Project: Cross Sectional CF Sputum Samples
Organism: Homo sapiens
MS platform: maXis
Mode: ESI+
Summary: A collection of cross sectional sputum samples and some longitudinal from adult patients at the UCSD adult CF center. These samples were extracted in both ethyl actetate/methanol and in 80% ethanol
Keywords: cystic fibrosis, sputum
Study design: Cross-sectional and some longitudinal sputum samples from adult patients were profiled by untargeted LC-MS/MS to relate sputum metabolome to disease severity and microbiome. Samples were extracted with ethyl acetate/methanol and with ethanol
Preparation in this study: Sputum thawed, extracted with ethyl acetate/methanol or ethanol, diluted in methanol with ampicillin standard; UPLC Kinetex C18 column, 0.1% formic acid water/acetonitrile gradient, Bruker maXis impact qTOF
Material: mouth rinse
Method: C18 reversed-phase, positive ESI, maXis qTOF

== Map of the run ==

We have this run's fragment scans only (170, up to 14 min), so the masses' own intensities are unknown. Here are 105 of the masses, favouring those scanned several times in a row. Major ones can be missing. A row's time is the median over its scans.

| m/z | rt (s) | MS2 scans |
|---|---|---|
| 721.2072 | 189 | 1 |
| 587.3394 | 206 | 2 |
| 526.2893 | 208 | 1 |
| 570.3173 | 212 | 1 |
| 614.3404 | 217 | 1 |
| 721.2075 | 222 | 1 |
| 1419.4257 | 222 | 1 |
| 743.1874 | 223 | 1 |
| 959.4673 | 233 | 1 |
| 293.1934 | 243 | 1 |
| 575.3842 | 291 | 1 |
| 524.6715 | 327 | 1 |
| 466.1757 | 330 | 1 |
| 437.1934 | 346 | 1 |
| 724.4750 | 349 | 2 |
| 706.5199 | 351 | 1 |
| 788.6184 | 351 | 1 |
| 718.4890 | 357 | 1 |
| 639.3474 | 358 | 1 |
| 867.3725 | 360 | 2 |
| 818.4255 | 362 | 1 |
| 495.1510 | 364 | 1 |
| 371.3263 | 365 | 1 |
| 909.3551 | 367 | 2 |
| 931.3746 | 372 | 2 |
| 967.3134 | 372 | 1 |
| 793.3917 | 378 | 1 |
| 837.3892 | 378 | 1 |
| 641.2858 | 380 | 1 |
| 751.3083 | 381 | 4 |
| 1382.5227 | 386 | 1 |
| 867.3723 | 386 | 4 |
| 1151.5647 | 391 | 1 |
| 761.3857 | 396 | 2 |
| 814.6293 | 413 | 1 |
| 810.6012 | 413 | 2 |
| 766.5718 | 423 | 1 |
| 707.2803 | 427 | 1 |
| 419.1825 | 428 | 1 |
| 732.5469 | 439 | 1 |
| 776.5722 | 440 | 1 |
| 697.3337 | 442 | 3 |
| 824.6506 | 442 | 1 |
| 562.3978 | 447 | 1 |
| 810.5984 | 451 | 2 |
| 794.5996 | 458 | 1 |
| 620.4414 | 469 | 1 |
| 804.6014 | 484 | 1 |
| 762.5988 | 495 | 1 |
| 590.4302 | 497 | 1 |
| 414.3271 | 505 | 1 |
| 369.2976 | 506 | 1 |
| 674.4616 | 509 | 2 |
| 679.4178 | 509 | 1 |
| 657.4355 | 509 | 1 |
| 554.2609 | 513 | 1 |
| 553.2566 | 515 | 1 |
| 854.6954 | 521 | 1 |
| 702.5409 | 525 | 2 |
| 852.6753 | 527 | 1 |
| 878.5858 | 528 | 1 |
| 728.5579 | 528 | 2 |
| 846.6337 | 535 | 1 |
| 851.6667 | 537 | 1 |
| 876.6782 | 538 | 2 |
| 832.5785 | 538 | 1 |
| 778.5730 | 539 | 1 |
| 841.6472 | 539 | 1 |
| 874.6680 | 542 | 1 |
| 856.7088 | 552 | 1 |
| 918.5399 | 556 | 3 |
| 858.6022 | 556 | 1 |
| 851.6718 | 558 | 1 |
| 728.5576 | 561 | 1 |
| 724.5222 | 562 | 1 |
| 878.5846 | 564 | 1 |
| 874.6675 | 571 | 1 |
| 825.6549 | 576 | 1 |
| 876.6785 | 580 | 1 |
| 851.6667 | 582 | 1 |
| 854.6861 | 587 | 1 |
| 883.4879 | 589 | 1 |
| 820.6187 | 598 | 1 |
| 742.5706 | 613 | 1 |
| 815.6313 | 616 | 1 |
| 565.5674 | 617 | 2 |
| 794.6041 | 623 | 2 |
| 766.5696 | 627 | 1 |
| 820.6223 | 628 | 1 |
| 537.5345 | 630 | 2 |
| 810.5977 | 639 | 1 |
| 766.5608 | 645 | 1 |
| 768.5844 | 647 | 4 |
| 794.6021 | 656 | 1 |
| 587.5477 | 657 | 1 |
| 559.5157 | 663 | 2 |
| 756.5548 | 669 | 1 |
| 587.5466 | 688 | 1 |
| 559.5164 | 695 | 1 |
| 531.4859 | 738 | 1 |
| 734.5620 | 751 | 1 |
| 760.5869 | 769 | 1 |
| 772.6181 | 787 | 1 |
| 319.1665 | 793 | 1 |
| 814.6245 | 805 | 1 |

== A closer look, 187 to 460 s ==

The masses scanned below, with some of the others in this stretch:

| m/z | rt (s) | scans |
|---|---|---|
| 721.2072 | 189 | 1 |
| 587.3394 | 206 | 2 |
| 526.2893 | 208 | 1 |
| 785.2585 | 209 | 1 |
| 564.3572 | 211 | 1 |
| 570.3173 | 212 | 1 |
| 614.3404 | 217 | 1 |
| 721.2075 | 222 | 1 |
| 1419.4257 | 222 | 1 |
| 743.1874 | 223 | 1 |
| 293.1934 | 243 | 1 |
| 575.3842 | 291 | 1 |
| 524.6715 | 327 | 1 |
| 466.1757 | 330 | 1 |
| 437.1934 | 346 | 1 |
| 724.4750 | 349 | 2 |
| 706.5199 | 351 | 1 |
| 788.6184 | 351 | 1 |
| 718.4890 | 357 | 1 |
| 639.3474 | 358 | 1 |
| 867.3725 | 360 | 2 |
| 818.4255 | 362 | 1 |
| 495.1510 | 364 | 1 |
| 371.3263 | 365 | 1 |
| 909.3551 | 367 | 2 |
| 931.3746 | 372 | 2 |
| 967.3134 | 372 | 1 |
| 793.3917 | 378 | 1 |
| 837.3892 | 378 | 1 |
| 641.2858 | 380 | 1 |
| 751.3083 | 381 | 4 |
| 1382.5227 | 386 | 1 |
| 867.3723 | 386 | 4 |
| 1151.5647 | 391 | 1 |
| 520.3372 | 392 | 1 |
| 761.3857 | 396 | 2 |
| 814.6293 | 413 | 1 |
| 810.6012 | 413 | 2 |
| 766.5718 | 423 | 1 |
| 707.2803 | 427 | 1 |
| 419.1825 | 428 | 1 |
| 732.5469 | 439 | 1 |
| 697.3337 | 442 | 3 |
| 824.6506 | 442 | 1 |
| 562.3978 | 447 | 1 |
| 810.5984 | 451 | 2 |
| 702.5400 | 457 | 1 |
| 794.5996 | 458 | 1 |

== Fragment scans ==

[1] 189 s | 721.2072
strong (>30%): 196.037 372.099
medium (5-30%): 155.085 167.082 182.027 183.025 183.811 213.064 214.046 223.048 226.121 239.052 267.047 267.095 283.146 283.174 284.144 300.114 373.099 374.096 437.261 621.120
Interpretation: Best ion formula, uncertain: C32H38N6NaO8S2+. (p = 0.57).
Annotated peaks:
- m/z 196.037 C10H7NNaO2+
- m/z 182.027 C8H8NO2S+
- m/z 155.085 C12H11+

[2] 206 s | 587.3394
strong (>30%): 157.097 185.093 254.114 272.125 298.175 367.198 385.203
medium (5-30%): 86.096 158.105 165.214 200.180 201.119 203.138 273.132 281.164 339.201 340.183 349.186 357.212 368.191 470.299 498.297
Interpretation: Likely formula C26H46N6O9 ([M+H]+, ion C26H47N6O9+). (p = 0.94).
Annotated peaks:
- m/z 340.183 C11H26N5O7+
- m/z 298.175 C14H24N3O4+
- m/z 281.164 C18H21N2O+
- m/z 272.125 C11H18N3O5+
- m/z 254.114 C11H16N3O4+
- m/z 203.138 C9H19N2O3+
- m/z 185.093 C8H13N2O3+
- m/z 157.097 C7H13N2O2+
- m/z 86.096 C5H12N+

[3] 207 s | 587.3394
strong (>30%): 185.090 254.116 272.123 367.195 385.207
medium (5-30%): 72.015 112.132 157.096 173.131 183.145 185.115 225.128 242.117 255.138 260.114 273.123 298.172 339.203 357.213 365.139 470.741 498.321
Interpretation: Best ion formula, uncertain: C26H47N6O9+. (p = 0.60).
Candidates for C26H46N6O9 [M+H]+, with the chance of each:
- CCC(C)C(NC(=O)C(CO)NC(=O)C(CO)NC(=O)C1CCCN1C(=O)C(N)CC(C)C)C(=O)NC(C)C(=O)O (in silico): 0.10
- something else: 0.90
Annotated peaks:
- m/z 385.207 C17H29N4O6+
- m/z 365.139 C11H21N6O8+
- m/z 298.172 C9H24N5O6+
- m/z 272.123 C11H18N3O5+
- m/z 255.138 C17H19O2+
- m/z 242.117 C15H16NO2+
- m/z 225.128 C16H17O+
- m/z 185.115 C6H13N6O+
- m/z 185.090 C6H11N5O2+•
- m/z 173.131 C13H17+
- m/z 157.096 C7H13N2O2+

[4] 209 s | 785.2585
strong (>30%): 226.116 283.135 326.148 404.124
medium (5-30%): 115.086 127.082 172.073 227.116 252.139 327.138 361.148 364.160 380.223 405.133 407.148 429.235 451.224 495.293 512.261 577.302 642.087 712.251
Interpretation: Not annotated.

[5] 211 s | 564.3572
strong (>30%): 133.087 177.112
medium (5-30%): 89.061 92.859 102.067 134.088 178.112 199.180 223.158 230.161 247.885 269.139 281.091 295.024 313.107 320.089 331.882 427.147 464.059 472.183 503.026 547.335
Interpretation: Likely dodecaethylene glycol, OCCOCCOCCOCCOCCOCCOCCOCCOCCOCCOCCOCCO (C24H50O13, [M+NH4]+).

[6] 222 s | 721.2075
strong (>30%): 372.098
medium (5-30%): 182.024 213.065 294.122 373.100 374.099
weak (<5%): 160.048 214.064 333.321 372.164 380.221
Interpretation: Best ion formula, uncertain: C32H38N6NaO8S2+. (p = 0.74) Likely class: Peptidomimetics.

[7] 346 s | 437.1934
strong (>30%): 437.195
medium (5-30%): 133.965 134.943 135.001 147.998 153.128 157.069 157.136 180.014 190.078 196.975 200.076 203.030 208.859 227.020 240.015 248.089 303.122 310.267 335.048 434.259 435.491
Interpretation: Best ion formula, uncertain: C24H30NaO6+. This scan alone may not settle the call. Much of the strong signal is not assigned to this ion.

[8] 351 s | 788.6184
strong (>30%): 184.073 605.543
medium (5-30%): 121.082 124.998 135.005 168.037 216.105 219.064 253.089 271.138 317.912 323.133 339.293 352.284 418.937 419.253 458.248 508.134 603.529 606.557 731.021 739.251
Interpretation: phosphatidylcholine; PC 36:1; C44H86NO8P; [M+H]+.
Annotated peaks:
- m/z 352.284 C21H38NO3+
- m/z 339.293 C24H37N+•

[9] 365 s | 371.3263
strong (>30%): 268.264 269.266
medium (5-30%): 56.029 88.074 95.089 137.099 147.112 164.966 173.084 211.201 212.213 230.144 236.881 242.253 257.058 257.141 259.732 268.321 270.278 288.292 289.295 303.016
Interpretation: Best ion formula, uncertain: C21H43N2O3+. (p = 0.69).
Annotated peaks:
- m/z 270.278 C17H36NO+ (loss of C4H7NO2)
- m/z 268.264 C17H34NO+ (loss of C4H9NO2)
- m/z 147.112 C6H15N2O2+

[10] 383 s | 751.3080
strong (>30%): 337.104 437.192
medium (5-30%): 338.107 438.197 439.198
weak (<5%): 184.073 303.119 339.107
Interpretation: Tentative formulas, best first: C40H51N2O8S2+, score 0.23.

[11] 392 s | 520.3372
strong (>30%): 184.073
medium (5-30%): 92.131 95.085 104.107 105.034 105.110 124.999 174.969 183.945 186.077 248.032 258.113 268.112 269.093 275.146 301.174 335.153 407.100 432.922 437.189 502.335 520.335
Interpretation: Fragments are those of a lysophosphatidylcholine. Mass fits LPC 18:2, C26H50NO7P, as [M+H]+.
Annotated peaks:
- m/z 520.335 C26H51NO7P+ precursor
- m/z 269.093 C13H18O4P+
- m/z 258.113 C15H16NO3+
- m/z 248.032 C8H11NO6P+
- m/z 124.999 C2H6O4P+
- m/z 105.034 C7H5O+
- m/z 104.107 C5H14NO+
- m/z 95.085 C7H11+

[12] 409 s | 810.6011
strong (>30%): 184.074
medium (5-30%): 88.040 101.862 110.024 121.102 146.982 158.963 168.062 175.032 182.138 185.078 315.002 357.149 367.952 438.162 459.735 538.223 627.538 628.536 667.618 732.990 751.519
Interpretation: Likely the lipid PC 38:4 (C46H84NO8P, [M+H]+). (p = 0.74).
Annotated peaks:
- m/z 121.102 C9H13+
- m/z 110.024 C5H4NO2+
- m/z 88.040 C3H6NO2+

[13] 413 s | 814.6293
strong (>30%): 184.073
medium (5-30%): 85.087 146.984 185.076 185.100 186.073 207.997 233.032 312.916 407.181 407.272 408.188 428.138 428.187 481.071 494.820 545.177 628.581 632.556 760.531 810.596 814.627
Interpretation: Likely formula C46H88NO8P ([M+H]+, ion C46H89NO8P+). (p = 0.89). Likely class: Glycerophospholipids.
Annotated peaks:
- m/z 814.627 C46H89NO8P+ precursor
- m/z 146.984 C4H4O4P+

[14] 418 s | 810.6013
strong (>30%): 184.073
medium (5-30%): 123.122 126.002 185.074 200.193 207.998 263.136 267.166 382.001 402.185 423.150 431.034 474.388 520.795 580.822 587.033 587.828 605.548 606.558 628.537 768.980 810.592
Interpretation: Lipid: PC 38:4 (C46H84NO8P, [M+H]+).
Annotated peaks:
- m/z 810.592 C46H85NO8P+ precursor
- m/z 605.548 C39H73O4+

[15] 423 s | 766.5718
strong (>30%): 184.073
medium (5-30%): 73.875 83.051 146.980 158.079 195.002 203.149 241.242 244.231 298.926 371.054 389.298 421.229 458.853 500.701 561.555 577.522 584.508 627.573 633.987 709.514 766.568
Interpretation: Best ion formula, uncertain: C44H81NO7P+. (p = 0.74). Likely class: Glycerophospholipids.
Annotated peaks:
- m/z 766.568 C44H81NO7P+ precursor
- m/z 709.514 C41H74O7P+ (loss of C3H7N)
- m/z 627.573 C42H75O3+ (loss of C2H6NO4P)

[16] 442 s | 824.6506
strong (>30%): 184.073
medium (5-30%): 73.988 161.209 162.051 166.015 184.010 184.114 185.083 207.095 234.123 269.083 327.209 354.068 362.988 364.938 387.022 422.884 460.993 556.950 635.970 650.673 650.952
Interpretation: ether phosphatidylcholine; PC O-40:4; C48H90NO7P; [M+H]+.
Annotated peaks:
- m/z 73.988 CNO3+

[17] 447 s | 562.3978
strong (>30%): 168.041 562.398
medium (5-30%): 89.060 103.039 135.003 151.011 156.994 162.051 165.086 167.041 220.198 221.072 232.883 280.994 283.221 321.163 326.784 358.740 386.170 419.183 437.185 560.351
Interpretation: Unassigned.

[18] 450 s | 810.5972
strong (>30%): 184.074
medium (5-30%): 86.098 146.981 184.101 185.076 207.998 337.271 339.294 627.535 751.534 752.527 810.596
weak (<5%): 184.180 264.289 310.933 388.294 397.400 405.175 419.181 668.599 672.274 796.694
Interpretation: Tentatively the lipid PC 38:4 (C46H84NO8P, [M+H]+). This scan alone may not settle the call. (p = 0.69).
Annotated peaks:
- m/z 810.596 C46H85NO8P+ precursor
- m/z 752.527 C42H75NO8P+ (loss of C4H10)
- m/z 668.599 C44H78NO3+ (loss of C2H7O5P)
- m/z 627.535 C41H71O4+ (loss of C5H14NO4P)

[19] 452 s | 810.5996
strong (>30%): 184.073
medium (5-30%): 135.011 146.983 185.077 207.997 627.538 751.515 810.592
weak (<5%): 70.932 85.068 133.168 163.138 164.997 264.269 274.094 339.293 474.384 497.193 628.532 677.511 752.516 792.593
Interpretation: Likely the lipid PC 38:4 (C46H84NO8P, [M+H]+). (p = 0.74).
Annotated peaks:
- m/z 810.592 C46H85NO8P+ precursor
- m/z 146.983 C4H4O4P+

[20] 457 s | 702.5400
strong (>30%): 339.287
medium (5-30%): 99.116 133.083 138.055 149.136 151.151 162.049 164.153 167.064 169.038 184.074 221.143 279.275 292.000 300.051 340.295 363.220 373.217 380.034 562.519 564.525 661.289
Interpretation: Best ion formula, uncertain: C39H77NO7P+.

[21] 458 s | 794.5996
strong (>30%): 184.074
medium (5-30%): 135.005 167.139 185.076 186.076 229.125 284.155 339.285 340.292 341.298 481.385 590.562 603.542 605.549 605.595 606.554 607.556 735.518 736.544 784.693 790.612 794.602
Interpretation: Best ion formula, uncertain: C46H85NO7P+. This scan alone may not settle the call. (p = 0.54).
Annotated peaks:
- m/z 794.602 C46H85NO7P+ precursor
- m/z 736.544 C43H77O7P+•
- m/z 606.554 C35H77NO4P+ (loss of C11H8O3)
- m/z 605.549 C39H73O4+ (loss of C7H12NO3P)

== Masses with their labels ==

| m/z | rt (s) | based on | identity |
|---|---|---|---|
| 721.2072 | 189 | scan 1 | tentatively C32H38N6NaO8S2+ |
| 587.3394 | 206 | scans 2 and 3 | probably C26H46N6O9 [M+H]+ |
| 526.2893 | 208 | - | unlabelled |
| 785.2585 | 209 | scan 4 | unlabelled |
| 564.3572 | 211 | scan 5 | likely dodecaethylene glycol, C24H50O13 [M+NH4]+, usually a lab contaminant |
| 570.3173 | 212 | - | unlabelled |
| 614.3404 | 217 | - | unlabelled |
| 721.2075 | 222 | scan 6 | tentatively C32H38N6NaO8S2+ |
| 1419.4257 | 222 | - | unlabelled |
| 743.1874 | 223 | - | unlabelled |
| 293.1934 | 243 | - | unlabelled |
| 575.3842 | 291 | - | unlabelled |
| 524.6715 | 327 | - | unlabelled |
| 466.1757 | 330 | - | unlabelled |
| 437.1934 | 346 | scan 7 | tentatively C24H30NaO6+ (the spectrum may be mixed) |
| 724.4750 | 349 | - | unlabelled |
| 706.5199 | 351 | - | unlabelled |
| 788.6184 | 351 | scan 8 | PC 36:1, C44H86NO8P [M+H]+ |
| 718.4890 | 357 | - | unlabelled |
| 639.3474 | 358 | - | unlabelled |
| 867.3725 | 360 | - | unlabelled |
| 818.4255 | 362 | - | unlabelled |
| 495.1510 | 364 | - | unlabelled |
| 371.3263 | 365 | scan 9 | tentatively C21H43N2O3+ |
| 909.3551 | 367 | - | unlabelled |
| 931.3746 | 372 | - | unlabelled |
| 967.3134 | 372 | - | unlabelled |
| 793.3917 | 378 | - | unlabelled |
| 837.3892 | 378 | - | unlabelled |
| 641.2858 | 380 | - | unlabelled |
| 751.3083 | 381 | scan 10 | unlabelled |
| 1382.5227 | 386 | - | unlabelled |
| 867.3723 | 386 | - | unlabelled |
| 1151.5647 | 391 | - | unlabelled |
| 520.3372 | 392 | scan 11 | LPC 18:2, C26H50NO7P [M+H]+ |
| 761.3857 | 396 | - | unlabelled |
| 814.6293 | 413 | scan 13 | probably C46H88NO8P [M+H]+ |
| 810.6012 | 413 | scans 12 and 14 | likely PC 38:4, C46H84NO8P [M+H]+ |
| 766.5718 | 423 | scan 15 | tentatively C44H81NO7P+ |
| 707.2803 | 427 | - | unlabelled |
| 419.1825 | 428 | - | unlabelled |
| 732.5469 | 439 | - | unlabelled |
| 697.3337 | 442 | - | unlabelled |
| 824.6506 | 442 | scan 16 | PC O-40:4, C48H90NO7P [M+H]+ |
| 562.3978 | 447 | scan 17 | unlabelled |
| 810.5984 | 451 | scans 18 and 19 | likely PC 38:4, C46H84NO8P [M+H]+ |
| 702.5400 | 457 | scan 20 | tentatively C39H77NO7P+ |
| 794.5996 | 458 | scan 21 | tentatively C46H85NO7P+ |